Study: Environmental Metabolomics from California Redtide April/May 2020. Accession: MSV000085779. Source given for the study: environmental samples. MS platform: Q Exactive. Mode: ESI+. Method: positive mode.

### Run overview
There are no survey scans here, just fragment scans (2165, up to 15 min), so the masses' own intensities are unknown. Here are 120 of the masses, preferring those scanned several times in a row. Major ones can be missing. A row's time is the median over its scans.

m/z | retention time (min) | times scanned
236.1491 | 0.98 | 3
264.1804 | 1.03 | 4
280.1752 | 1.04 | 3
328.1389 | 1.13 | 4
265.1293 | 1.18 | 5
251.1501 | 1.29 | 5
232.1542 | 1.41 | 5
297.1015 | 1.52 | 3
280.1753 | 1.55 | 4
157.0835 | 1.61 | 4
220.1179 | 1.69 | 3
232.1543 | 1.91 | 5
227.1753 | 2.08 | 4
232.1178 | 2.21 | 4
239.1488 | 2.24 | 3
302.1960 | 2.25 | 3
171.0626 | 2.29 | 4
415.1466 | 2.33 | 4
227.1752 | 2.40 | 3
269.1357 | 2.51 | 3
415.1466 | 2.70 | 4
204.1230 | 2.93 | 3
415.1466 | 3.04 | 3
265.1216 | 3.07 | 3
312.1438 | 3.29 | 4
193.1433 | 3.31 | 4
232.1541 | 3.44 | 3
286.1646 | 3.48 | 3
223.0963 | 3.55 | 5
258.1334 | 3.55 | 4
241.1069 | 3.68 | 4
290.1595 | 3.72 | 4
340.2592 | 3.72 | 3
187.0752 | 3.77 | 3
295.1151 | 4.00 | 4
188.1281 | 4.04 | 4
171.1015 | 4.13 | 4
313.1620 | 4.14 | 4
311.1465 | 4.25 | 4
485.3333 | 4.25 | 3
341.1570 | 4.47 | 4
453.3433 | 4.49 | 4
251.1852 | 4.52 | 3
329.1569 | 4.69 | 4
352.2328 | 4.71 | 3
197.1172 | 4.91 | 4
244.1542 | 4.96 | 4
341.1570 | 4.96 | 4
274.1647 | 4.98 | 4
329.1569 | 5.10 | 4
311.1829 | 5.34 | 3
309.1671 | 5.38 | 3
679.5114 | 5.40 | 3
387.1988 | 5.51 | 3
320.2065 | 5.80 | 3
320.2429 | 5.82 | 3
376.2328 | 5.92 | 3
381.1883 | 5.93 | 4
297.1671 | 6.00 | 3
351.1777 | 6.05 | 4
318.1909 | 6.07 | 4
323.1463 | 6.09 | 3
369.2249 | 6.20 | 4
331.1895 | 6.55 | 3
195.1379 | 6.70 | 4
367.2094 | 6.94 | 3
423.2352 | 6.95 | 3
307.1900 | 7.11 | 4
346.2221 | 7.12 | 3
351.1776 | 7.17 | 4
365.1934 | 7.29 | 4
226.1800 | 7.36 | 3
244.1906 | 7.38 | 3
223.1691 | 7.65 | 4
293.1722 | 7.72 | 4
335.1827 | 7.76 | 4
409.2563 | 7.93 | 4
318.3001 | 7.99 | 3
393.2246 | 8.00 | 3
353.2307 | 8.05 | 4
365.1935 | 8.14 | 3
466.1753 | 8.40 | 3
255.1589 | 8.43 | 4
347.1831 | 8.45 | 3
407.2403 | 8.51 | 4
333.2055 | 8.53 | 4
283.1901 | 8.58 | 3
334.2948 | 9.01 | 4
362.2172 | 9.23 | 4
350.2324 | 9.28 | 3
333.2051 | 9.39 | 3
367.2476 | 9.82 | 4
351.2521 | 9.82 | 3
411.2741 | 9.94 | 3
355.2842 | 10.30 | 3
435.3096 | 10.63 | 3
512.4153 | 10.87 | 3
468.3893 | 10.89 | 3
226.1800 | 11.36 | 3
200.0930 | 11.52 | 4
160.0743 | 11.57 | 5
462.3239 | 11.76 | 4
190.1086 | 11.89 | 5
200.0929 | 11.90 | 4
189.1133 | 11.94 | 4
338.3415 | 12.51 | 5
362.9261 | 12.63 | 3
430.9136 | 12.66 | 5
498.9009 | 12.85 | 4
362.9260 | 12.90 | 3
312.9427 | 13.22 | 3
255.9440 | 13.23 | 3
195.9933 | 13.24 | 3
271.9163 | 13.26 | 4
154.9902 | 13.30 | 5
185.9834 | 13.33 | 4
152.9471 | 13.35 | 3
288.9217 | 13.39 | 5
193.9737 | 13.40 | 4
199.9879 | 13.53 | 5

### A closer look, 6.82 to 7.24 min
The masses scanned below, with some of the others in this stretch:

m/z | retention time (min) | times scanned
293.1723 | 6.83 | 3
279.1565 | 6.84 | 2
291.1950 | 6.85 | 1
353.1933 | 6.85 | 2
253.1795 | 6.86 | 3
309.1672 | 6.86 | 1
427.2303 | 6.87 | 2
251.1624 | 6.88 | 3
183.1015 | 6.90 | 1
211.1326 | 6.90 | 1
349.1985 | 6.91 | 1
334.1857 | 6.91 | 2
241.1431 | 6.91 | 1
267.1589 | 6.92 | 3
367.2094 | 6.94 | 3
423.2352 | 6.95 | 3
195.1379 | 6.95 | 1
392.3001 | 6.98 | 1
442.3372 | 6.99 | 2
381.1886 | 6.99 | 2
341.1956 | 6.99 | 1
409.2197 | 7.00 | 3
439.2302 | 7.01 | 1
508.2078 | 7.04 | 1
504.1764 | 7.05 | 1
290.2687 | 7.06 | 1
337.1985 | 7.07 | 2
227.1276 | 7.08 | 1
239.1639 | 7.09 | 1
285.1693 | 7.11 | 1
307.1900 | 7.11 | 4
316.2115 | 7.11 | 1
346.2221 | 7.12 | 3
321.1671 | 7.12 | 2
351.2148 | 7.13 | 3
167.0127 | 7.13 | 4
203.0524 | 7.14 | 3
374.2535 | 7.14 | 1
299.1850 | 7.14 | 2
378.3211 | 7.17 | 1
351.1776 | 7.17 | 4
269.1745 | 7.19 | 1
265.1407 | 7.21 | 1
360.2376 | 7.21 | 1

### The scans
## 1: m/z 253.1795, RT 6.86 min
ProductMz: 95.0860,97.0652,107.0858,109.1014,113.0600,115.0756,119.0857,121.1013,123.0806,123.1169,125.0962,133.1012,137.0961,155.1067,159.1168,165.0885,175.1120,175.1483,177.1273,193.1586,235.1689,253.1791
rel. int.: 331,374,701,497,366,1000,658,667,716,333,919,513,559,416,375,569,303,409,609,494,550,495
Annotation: C15H25O3+; most likely C15H24O3 as [M+H]+. No structure assigned.
Fragment ions: 95.0860: C7H11+ | 97.0652: C6H9O+ | 107.0858: C8H11+ | 109.1014: C8H13+ | 113.0600: C6H9O2+ | 115.0756: C6H11O2+ | 119.0857: C9H11+ | 123.1169: C9H15+ | 125.0962: C8H13O+ | 133.1012: C10H13+ | 155.1067: C9H15O2+ loss of C6H10O | 159.1168: C12H15+ | 175.1120: C12H15O+ | 175.1483: C13H19+ loss of C2H6O3 | 177.1273: C12H17O+ loss of C3H8O2 | 193.1586: C13H21O+ loss of C2H4O2 | 253.1791: C15H25O3+ (precursor)

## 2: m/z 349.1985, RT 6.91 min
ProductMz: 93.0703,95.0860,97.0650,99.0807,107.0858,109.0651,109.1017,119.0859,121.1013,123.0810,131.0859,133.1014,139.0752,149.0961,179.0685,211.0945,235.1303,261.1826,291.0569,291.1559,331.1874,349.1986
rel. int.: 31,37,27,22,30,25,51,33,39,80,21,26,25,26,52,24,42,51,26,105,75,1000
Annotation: Best ion formula, uncertain: C18H30NaO5+.
Fragment ions: 93.0703: C7H9+ | 95.0860: C7H11+ | 97.0650: C6H9O+ | 99.0807: C6H11O+ | 107.0858: C8H11+ | 109.0651: C7H9O+ | 109.1017: C8H13+ | 119.0859: C9H11+ | 131.0859: C10H11+ | 133.1014: C10H13+ | 139.0752: C8H11O2+ | 149.0961: C10H13O+ | 179.0685: C8H12NaO3+ | 211.0945: C9H16NaO4+ | 235.1303: C12H20NaO3+ | 261.1826: C15H26NaO2+ loss of C3H4O3 | 349.1986: C18H30NaO5+ (precursor)

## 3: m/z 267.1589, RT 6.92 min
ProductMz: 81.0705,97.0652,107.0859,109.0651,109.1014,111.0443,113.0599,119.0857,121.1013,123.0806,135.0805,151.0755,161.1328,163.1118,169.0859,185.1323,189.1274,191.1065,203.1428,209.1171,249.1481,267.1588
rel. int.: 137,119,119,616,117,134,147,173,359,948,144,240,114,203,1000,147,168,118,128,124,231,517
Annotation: Ion formula C15H23O4+; adduct and structure open.
Fragment ions: 81.0705: C6H9+ | 97.0652: C6H9O+ | 107.0859: C8H11+ | 109.0651: C7H9O+ | 109.1014: C8H13+ | 111.0443: C6H7O2+ | 113.0599: C6H9O2+ | 119.0857: C9H11+ | 135.0805: C9H11O+ | 151.0755: C9H11O2+ | 161.1328: C12H17+ | 163.1118: C11H15O+ | 169.0859: C9H13O3+ loss of C6H10O | 185.1323: C14H17+ | 189.1274: C13H17O+ loss of C2H6O3 | 191.1065: C12H15O2+ loss of C3H8O2 | 203.1428: C14H19O+ loss of CH2O2 + H2O | 209.1171: C12H17O3+ loss of C3H6O | 267.1588: C15H23O4+ (precursor)

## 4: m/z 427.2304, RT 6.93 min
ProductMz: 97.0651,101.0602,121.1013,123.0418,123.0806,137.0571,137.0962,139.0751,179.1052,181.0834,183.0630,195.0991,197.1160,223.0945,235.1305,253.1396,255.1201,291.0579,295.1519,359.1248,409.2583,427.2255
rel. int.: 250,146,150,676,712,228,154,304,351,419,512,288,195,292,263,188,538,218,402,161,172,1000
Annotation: Fragments with one fitting formula: 101.0602 C5H9O2+, 97.0651 C6H9O+.

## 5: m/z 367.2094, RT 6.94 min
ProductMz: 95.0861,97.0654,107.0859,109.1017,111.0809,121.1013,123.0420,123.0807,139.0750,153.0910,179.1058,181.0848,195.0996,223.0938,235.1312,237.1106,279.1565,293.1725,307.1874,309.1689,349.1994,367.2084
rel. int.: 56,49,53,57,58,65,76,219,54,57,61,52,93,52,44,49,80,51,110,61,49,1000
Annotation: Best ion formula, uncertain: C18H32NaO6+.
Fragment ions: 95.0861: C7H11+ | 97.0654: C6H9O+ | 107.0859: C8H11+ | 109.1017: C8H13+ | 111.0809: C7H11O+ | 123.0420: C5H8NaO2+ | 139.0750: C8H11O2+ | 153.0910: C9H13O2+ | 179.1058: C9H16NaO2+ | 181.0848: C8H14NaO3+ | 195.0996: C9H16NaO3+ | 223.0938: C10H16NaO4+ | 235.1312: C12H20NaO3+ | 237.1106: C11H18NaO4+ | 293.1725: C15H26NaO4+ loss of C3H6O2 | 309.1689: C15H26NaO5+ loss of C3H6O | 349.1994: C18H30NaO5+ loss of H2O | 367.2084: C18H32NaO6+ (precursor)

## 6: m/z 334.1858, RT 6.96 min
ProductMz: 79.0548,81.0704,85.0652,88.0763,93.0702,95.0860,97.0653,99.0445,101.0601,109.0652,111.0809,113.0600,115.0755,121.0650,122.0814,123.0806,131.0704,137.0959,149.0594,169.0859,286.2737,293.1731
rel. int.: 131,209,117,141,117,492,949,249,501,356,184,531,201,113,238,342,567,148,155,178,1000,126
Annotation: Ion formula C15H28NO7+; adduct and structure open.
Fragment ions: 79.0548: C6H7+ | 81.0704: C6H9+ | 85.0652: C5H9O+ | 93.0702: C7H9+ | 95.0860: C7H11+ | 97.0653: C6H9O+ | 99.0445: C5H7O2+ | 101.0601: C5H9O2+ | 109.0652: C7H9O+ | 111.0809: C7H11O+ | 113.0600: C6H9O2+ | 115.0755: C6H11O2+ | 121.0650: C8H9O+ | 131.0704: C6H11O3+ | 149.0594: C9H9O2+ | 169.0859: C9H13O3+

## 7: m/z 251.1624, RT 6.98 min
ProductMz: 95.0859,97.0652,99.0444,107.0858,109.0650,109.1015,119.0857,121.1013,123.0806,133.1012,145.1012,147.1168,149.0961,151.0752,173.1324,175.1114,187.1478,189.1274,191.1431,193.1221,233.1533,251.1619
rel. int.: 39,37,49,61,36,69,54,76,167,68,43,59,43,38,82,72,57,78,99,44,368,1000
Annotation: Losses from the precursor: H2O to 233.1533, C2H4O2 to 191.1431, CH2O2 + H2O to 187.1478. Fragments with one fitting formula: 173.1324 C13H17+, 149.0961 C10H13O+, 147.1168 C11H15+, 145.1012 C11H13+, 133.1012 C10H13+, 119.0857 C9H11+, 109.1015 C8H13+, 109.0650 C7H9O+, 107.0858 C8H11+, 99.0444 C5H7O2+, 97.0652 C6H9O+, 95.0859 C7H11+.

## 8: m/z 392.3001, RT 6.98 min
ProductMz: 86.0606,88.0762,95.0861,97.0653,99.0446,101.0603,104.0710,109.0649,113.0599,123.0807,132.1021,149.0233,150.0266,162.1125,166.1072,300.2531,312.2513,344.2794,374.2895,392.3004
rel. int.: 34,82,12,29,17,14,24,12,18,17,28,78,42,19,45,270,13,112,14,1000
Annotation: Fragments with one fitting formula: 162.1125 C7H16NO3+, 149.0233 C8H5O3+, 132.1021 C6H14NO2+, 113.0599 C6H9O2+, 104.0710 C4H10NO2+, 101.0603 C5H9O2+, 99.0446 C5H7O2+, 97.0653 C6H9O+, 88.0762 C4H10NO+, 86.0606 C4H8NO+. Often a marker: 149.0233 (phthalate); isomers are possible.

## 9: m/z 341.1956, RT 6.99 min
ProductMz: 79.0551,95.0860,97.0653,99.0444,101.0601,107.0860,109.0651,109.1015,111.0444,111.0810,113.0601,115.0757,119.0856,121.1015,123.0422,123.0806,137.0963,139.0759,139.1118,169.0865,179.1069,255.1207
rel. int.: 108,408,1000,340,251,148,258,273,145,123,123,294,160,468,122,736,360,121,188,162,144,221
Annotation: Best ion formula, uncertain: C18H29O6+.
Fragment ions: 79.0551: C6H7+ | 95.0860: C7H11+ | 97.0653: C6H9O+ | 99.0444: C5H7O2+ | 101.0601: C5H9O2+ | 107.0860: C8H11+ | 109.0651: C7H9O+ | 109.1015: C8H13+ | 111.0444: C6H7O2+ | 111.0810: C7H11O+ | 113.0601: C6H9O2+ | 115.0757: C6H11O2+ | 119.0856: C9H11+ | 139.0759: C8H11O2+ | 139.1118: C9H15O+ | 169.0865: C9H13O3+ | 179.1069: C11H15O2+

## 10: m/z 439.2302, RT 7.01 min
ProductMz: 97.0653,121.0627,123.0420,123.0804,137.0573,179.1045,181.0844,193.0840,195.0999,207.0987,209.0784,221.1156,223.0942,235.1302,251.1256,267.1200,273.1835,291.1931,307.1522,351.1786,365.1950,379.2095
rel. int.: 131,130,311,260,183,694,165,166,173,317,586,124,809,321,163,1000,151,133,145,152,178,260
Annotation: C21H36NaO8+; most likely C21H36O8 as [M+Na]+. No structure assigned.
Fragment ions: 97.0653: C6H9O+ | 121.0627: C6H10NaO+ | 123.0420: C5H8NaO2+ | 137.0573: C6H10NaO2+ | 179.1045: C9H16NaO2+ | 181.0844: C8H14NaO3+ | 193.0840: C9H14NaO3+ | 195.0999: C9H16NaO3+ | 209.0784: C9H14NaO4+ | 221.1156: C11H18NaO3+ | 223.0942: C10H16NaO4+ | 235.1302: C12H20NaO3+ | 251.1256: C12H20NaO4+ | 273.1835: C16H26NaO2+ | 291.1931: C16H28NaO3+ | 307.1522: C15H24NaO5+ | 351.1786: C17H28NaO6+ loss of C4H8O2 | 365.1950: C18H30NaO6+ loss of C3H6O2 | 379.2095: C19H32NaO6+ loss of C2H4O2

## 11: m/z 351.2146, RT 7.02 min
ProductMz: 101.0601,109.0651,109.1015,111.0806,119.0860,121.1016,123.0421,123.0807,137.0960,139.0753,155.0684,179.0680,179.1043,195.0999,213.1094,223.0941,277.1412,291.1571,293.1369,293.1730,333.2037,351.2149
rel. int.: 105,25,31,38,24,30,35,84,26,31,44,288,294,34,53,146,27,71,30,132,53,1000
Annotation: Best ion formula, uncertain: C18H32NaO5+. Possibly formed in the source.
Fragment ions: 101.0601: C5H9O2+ | 109.0651: C7H9O+ | 109.1015: C8H13+ | 111.0806: C7H11O+ | 119.0860: C9H11+ | 123.0421: C5H8NaO2+ | 139.0753: C8H11O2+ | 155.0684: C6H12NaO3+ | 179.0680: C8H12NaO3+ | 179.1043: C9H16NaO2+ | 195.0999: C9H16NaO3+ | 213.1094: C9H18NaO4+ | 223.0941: C10H16NaO4+ | 277.1412: C14H22NaO4+ loss of C4H10O | 291.1571: C15H24NaO4+ loss of C3H8O | 293.1369: C14H22NaO5+ loss of C4H10 | 293.1730: C15H26NaO4+ loss of C3H6O | 333.2037: C18H30NaO4+ loss of H2O | 351.2149: C18H32NaO5+ (precursor)

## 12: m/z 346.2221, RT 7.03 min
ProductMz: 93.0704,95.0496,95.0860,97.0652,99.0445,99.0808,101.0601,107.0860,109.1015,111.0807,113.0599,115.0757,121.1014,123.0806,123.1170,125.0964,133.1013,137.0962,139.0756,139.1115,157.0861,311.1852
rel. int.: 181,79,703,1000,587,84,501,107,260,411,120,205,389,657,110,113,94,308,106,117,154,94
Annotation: C17H32NO6+; most likely C17H28O6 as [M+NH4]+. No structure assigned.
Fragment ions: 93.0704: C7H9+ | 95.0496: C6H7O+ | 95.0860: C7H11+ | 97.0652: C6H9O+ | 99.0445: C5H7O2+ | 99.0808: C6H11O+ | 101.0601: C5H9O2+ | 107.0860: C8H11+ | 109.1015: C8H13+ | 111.0807: C7H11O+ | 113.0599: C6H9O2+ | 115.0757: C6H11O2+ | 123.1170: C9H15+ | 125.0964: C8H13O+ | 133.1013: C10H13+ | 139.0756: C8H11O2+ | 139.1115: C9H15O+ | 157.0861: C8H13O3+ | 311.1852: C17H27O5+ loss of H2O + NH3

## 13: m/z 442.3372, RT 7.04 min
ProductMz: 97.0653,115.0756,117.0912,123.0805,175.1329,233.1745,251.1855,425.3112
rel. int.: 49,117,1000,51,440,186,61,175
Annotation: [M+NH4]+ of C21H44O8, probably PPG (7), CC(O)COC(C)COC(C)COC(C)COC(C)COC(C)COC(C)CO. Likely class: Organooxygen compounds.
Fragment ions: 97.0653: C6H9O+ | 115.0756: C6H11O2+ | 117.0912: C6H13O2+ | 175.1329: C9H19O3+ | 233.1745: C12H25O4+ | 251.1855: C12H27O5+ | 425.3112: C21H45O8+ loss of NH3
Candidates for C21H44O8 [M+NH4]+, with the chance of each: PPG (7), CC(O)COC(C)COC(C)COC(C)COC(C)COC(C)COC(C)CO (0.74) | CC(O)COCC(C)OCC(C)OCC(C)OCC(C)OCC(C)OCC(C)O (0.04) | other (0.22)

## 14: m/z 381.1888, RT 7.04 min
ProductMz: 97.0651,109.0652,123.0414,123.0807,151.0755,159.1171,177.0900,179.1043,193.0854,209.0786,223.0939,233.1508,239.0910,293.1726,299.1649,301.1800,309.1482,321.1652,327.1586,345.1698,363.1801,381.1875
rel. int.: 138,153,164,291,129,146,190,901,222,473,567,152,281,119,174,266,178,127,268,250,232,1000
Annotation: Losses from the precursor: H2O to 363.1801, 2 H2O to 345.1698, 3 H2O to 327.1586. Fragments with one fitting formula: 159.1171 C12H15+, 109.0652 C7H9O+, 97.0651 C6H9O+.

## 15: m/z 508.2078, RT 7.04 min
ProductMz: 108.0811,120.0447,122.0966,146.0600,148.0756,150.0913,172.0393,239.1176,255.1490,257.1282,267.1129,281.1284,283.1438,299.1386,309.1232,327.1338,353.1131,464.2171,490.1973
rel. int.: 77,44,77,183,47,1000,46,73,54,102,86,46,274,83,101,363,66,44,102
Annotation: C27H30N3O7+; most likely C27H29N3O7 as [M+H]+. No structure assigned. Likely class: Tetrapyrroles and derivatives.
Fragment ions: 108.0811: C7H10N+ | 120.0447: C7H6NO+ | 122.0966: C8H12N+ | 146.0600: C9H8NO+ | 148.0756: C9H10NO+ | 150.0913: C9H12NO+ | 172.0393: C10H6NO2+ | 239.1176: C15H15N2O+ | 255.1490: C16H19N2O+ | 267.1129: C16H15N2O2+ | 281.1284: C17H17N2O2+ | 327.1338: C18H19N2O4+ | 353.1131: C19H17N2O5+ | 490.1973: C27H28N3O6+ loss of H2O

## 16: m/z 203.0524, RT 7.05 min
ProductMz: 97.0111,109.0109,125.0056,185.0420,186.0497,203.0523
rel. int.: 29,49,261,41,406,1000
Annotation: [M+H]+ of C12H10OS; best candidate, uncertain: Diphenylsulfoxide, [O-][S+](c1ccccc1)c1ccccc1. Likely class: Benzene and substituted derivatives.
Fragment ions: 97.0111: C5H5S+ | 109.0109: C6H5S+ loss of C6H6O | 125.0056: C6H5OS+ loss of C6H6 | 185.0420: C12H9S+ loss of H2O | 186.0497: C12H10S+• | 203.0523: C12H11OS+ (precursor)
Candidates for C12H10OS [M+H]+, with the chance of each: Diphenylsulfoxide, [O-][S+](c1ccccc1)c1ccccc1 (0.66) | other (0.34)

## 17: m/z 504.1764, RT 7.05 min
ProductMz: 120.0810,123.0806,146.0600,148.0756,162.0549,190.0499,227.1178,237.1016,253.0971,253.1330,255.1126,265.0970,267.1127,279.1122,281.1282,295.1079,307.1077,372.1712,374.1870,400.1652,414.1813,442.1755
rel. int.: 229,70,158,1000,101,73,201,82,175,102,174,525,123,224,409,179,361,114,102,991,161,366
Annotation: C27H26N3O7+; most likely C27H25N3O7 as [M+H]+. No structure assigned.
Fragment ions: 120.0810: C8H10N+ | 146.0600: C9H8NO+ | 148.0756: C9H10NO+ | 162.0549: C9H8NO2+ | 190.0499: C10H8NO3+ | 227.1178: C14H15N2O+ | 253.0971: C15H13N2O2+ | 255.1126: C15H15N2O2+ | 265.0970: C16H13N2O2+ | 267.1127: C16H15N2O2+ | 295.1079: C17H15N2O3+ | 307.1077: C18H15N2O3+ | 372.1712: C23H22N3O2+ | 374.1870: C23H24N3O2+ | 414.1813: C25H24N3O3+ loss of C2H2O4

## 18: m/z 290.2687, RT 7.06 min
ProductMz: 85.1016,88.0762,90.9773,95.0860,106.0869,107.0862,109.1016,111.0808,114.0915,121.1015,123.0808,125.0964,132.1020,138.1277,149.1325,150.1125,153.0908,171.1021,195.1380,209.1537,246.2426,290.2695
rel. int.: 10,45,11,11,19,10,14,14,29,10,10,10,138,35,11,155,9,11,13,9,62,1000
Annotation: C16H36NO3+; most likely C16H36NO3 as [M]+. No structure assigned.
Fragment ions: 85.1016: C6H13+ | 88.0762: C4H10NO+ | 95.0860: C7H11+ | 106.0869: C4H12NO2+ | 107.0862: C8H11+ | 109.1016: C8H13+ | 111.0808: C7H11O+ | 114.0915: C6H12NO+ | 125.0964: C8H13O+ | 132.1020: C6H14NO2+ | 138.1277: C9H16N+ | 149.1325: C11H17+ | 150.1125: C6H16NO3+ | 246.2426: C14H32NO2+ loss of C2H4O | 290.2695: C16H36NO3+ (precursor)
Candidates for C16H36NO3 [M]+, with the chance of each: decyl-tris(2-hydroxyethyl)azanium, CCCCCCCCCC[N+](CCO)(CCO)CCO (0.50) | other (0.50)

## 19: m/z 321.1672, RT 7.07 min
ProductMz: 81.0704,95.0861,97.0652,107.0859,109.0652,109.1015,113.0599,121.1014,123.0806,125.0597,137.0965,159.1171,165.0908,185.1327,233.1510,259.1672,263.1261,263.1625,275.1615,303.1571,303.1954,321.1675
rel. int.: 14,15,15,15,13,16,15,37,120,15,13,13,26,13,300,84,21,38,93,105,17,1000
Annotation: C16H26NaO5+; most likely C16H26O5 as [M+Na]+. No structure assigned.
Fragment ions: 81.0704: C6H9+ | 95.0861: C7H11+ | 97.0652: C6H9O+ | 107.0859: C8H11+ | 109.0652: C7H9O+ | 109.1015: C8H13+ | 113.0599: C6H9O2+ | 125.0597: C7H9O2+ | 159.1171: C12H15+ | 165.0908: C10H13O2+ | 185.1327: C14H17+ | 233.1510: C13H22NaO2+ loss of C3H4O3 | 259.1672: C15H24NaO2+ loss of CH2O3 | 263.1261: C13H20NaO4+ loss of C3H6O | 263.1625: C14H24NaO3+ loss of C2H2O2 | 303.1571: C16H24NaO4+ loss of H2O | 321.1675: C16H26NaO5+ (precursor)
Candidates for C16H26O5 [M+Na]+, with the chance of each: CC1CCC2(C)C(C)C(O)OC3OC4(C)CCC1C32OO4 (0.13) | CC1CCC2C(C)C(O)OC3OC4(C)CCC1C32COO4 (0.07) | CC1CCC2C(C)C(O)OC3OC4(C)CCCC1C32OO4 (0.03) | other (0.77)

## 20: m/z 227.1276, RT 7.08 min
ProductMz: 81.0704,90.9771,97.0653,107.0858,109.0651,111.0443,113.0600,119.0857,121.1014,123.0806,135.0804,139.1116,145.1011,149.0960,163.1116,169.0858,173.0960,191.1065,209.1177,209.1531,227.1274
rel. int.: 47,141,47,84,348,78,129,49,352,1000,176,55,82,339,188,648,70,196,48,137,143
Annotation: Ion formula C12H19O4+; adduct and structure open.
Fragment ions: 81.0704: C6H9+ | 97.0653: C6H9O+ | 107.0858: C8H11+ | 109.0651: C7H9O+ | 111.0443: C6H7O2+ | 113.0600: C6H9O2+ | 119.0857: C9H11+ | 135.0804: C9H11O+ loss of C3H8O3 | 139.1116: C9H15O+ loss of C3H4O3 | 145.1011: C11H13+ | 149.0960: C10H13O+ loss of C2H6O3 | 163.1116: C11H15O+ loss of CH2O2 + H2O | 169.0858: C9H13O3+ loss of C3H6O | 173.0960: C12H13O+ loss of 3 H2O | 191.1065: C12H15O2+ loss of 2 H2O | 209.1177: C12H17O3+ loss of H2O | 227.1274: C12H19O4+ (precursor)

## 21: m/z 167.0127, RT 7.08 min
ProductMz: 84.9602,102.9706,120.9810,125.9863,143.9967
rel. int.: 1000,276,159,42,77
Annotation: Likely inorganic or metal-containing ion.

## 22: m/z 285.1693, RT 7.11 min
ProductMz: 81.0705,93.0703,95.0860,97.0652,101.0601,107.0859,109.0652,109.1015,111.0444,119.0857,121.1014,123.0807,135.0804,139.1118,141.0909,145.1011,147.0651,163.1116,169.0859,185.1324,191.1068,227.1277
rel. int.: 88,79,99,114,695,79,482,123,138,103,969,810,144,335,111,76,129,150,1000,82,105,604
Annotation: C15H25O5+; most likely C15H24O5 as [M+H]+. No structure assigned.
Fragment ions: 81.0705: C6H9+ | 93.0703: C7H9+ | 95.0860: C7H11+ | 97.0652: C6H9O+ | 101.0601: C5H9O2+ | 107.0859: C8H11+ | 109.0652: C7H9O+ | 109.1015: C8H13+ | 111.0444: C6H7O2+ | 119.0857: C9H11+ | 135.0804: C9H11O+ | 139.1118: C9H15O+ | 141.0909: C8H13O2+ | 145.1011: C11H13+ | 147.0651: C6H11O4+ | 163.1116: C11H15O+ | 169.0859: C9H13O3+ | 185.1324: C14H17+ | 191.1068: C12H15O2+ | 227.1277: C12H19O4+ loss of C3H6O

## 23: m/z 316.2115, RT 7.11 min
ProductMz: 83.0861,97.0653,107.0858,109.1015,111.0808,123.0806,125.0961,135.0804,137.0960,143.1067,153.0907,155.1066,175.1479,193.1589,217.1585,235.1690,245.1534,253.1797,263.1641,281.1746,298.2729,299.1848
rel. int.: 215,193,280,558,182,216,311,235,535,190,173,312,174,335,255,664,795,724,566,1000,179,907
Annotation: Comes out with scan 19, and together they fit one molecule, C16H26O5, as [M+Na]+ there and [M+NH4]+ here. The ion is then C16H30NO5+.
Fragment ions: 83.0861: C6H11+ | 97.0653: C6H9O+ | 107.0858: C8H11+ | 109.1015: C8H13+ | 111.0808: C7H11O+ | 125.0961: C8H13O+ | 135.0804: C9H11O+ | 143.1067: C8H15O2+ | 153.0907: C9H13O2+ | 155.1066: C9H15O2+ | 175.1479: C13H19+ | 193.1589: C13H21O+ | 217.1585: C15H21O+ | 235.1690: C15H23O2+ | 245.1534: C16H21O2+ | 253.1797: C15H25O3+ loss of CH5NO2 | 263.1641: C16H23O3+ loss of 2 H2O + NH3 | 281.1746: C16H25O4+ loss of H2O + NH3

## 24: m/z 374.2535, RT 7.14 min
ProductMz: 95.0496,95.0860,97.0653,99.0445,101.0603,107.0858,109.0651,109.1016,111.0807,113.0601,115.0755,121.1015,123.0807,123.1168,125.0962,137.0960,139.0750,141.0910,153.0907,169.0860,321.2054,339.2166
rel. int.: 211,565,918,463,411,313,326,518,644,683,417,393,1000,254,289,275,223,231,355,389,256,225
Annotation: C19H36NO6+; most likely C19H32O6 as [M+NH4]+. No structure assigned.
Fragment ions: 95.0496: C6H7O+ | 95.0860: C7H11+ | 97.0653: C6H9O+ | 99.0445: C5H7O2+ | 101.0603: C5H9O2+ | 107.0858: C8H11+ | 109.0651: C7H9O+ | 109.1016: C8H13+ | 111.0807: C7H11O+ | 113.0601: C6H9O2+ | 115.0755: C6H11O2+ | 123.1168: C9H15+ | 125.0962: C8H13O+ | 139.0750: C8H11O2+ | 141.0910: C8H13O2+ | 153.0907: C9H13O2+ | 169.0860: C9H13O3+ | 339.2166: C19H31O5+ loss of H2O + NH3

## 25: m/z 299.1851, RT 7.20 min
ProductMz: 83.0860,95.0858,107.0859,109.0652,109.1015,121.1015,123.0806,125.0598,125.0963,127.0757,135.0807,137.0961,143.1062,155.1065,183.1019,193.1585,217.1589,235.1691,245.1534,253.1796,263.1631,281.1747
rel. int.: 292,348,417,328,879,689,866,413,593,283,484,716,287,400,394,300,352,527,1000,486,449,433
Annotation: Elutes with scan 19, and the two masses fit one molecule, C16H26O5, as [M+Na]+ there and [M+H]+ here. The ion is then C16H27O5+.
Fragment ions: 83.0860: C6H11+ | 95.0858: C7H11+ | 107.0859: C8H11+ | 109.0652: C7H9O+ | 109.1015: C8H13+ | 125.0598: C7H9O2+ | 125.0963: C8H13O+ | 127.0757: C7H11O2+ | 135.0807: C9H11O+ | 143.1062: C8H15O2+ | 155.1065: C9H15O2+ | 183.1019: C10H15O3+ | 193.1585: C13H21O+ | 217.1589: C15H21O+ | 235.1691: C15H23O2+ loss of CH2O2 + H2O | 245.1534: C16H21O2+ loss of 3 H2O | 253.1796: C15H25O3+ loss of CH2O2 | 281.1747: C16H25O4+ loss of H2O

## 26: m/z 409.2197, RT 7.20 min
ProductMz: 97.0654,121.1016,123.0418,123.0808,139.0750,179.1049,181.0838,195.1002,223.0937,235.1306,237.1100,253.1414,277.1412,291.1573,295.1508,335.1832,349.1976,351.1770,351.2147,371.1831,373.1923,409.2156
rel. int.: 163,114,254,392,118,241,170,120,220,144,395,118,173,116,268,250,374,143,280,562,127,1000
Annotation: C20H34NaO7+; most likely C20H34O7 as [M+Na]+. No structure assigned.
Fragment ions: 97.0654: C6H9O+ | 123.0418: C5H8NaO2+ | 139.0750: C8H11O2+ | 179.1049: C9H16NaO2+ | 181.0838: C8H14NaO3+ | 195.1002: C9H16NaO3+ | 235.1306: C12H20NaO3+ | 237.1100: C11H18NaO4+ | 253.1414: C12H22NaO4+ | 277.1412: C14H22NaO4+ | 291.1573: C15H24NaO4+ | 335.1832: C17H28NaO5+ loss of C3H6O2 | 351.2147: C18H32NaO5+ loss of C2H2O2

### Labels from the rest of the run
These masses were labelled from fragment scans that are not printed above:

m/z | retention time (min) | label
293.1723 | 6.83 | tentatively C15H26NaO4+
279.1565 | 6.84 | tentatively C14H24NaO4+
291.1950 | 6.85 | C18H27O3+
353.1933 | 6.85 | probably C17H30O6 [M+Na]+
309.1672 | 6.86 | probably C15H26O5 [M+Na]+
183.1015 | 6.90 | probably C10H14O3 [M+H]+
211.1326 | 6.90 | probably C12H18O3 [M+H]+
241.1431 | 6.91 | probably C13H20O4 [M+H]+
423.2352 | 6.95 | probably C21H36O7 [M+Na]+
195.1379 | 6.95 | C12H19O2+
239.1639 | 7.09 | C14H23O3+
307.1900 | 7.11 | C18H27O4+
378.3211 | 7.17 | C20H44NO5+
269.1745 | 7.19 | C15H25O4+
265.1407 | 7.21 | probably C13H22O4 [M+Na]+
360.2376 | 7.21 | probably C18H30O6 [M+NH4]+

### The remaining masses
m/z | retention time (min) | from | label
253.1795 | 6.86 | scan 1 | probably C15H24O3 [M+H]+
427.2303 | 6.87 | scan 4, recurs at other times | unassigned (perhaps background, or a peak's tail)
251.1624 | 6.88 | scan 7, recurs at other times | unassigned (perhaps background, or a peak's tail)
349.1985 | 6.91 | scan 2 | tentatively C18H30NaO5+
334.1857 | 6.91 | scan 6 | C15H28NO7+
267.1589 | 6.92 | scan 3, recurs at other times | C15H23O4+ (perhaps background, or a peak's tail)
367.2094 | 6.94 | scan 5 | tentatively C18H32NaO6+
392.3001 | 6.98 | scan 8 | unassigned
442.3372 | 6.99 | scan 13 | likely PPG (7), C21H44O8 [M+NH4]+, usually a lab contaminant
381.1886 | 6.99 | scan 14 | unassigned
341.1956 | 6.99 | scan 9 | tentatively C18H29O6+
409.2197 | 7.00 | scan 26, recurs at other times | probably C20H34O7 [M+Na]+ (perhaps background, or a peak's tail)
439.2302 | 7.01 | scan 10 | probably C21H36O8 [M+Na]+
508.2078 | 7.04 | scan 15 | probably C27H29N3O7 [M+H]+
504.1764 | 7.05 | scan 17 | probably C27H25N3O7 [M+H]+
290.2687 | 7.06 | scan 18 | probably C16H36NO3 [M]+
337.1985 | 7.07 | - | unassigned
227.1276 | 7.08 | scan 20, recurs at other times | C12H19O4+ (perhaps background, or a peak's tail)
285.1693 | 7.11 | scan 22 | probably C15H24O5 [M+H]+
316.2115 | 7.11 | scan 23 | probably C16H26O5 [M+NH4]+
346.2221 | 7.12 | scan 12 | probably C17H28O6 [M+NH4]+
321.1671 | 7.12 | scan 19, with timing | probably [M+Na]+ of the molecule that gives 316.2115 (C16H26O5)
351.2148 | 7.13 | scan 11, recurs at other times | tentatively C18H32NaO5+ (perhaps background, or a peak's tail)
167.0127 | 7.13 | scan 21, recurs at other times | probably an inorganic or metal-containing ion (perhaps background, or a peak's tail)
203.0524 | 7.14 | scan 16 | tentatively Diphenylsulfoxide, C12H10OS [M+H]+, usually a lab contaminant
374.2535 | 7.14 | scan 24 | probably C19H32O6 [M+NH4]+
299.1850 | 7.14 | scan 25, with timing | probably [M+H]+ of the molecule that gives 316.2115 (C16H26O5)
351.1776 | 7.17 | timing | probably [M+Na]+ of the molecule that gives 346.2221 (C17H28O6)

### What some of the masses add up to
- At 7.11 min, 3 masses probably come from one molecule, C16H26O5: 316.2115 [M+NH4]+, 299.1850 [M+H]+ and 321.1671 [M+Na]+.
- At 7.12 min, 2 masses probably come from one molecule, C17H28O6: 346.2221 [M+NH4]+ and 351.1776 [M+Na]+.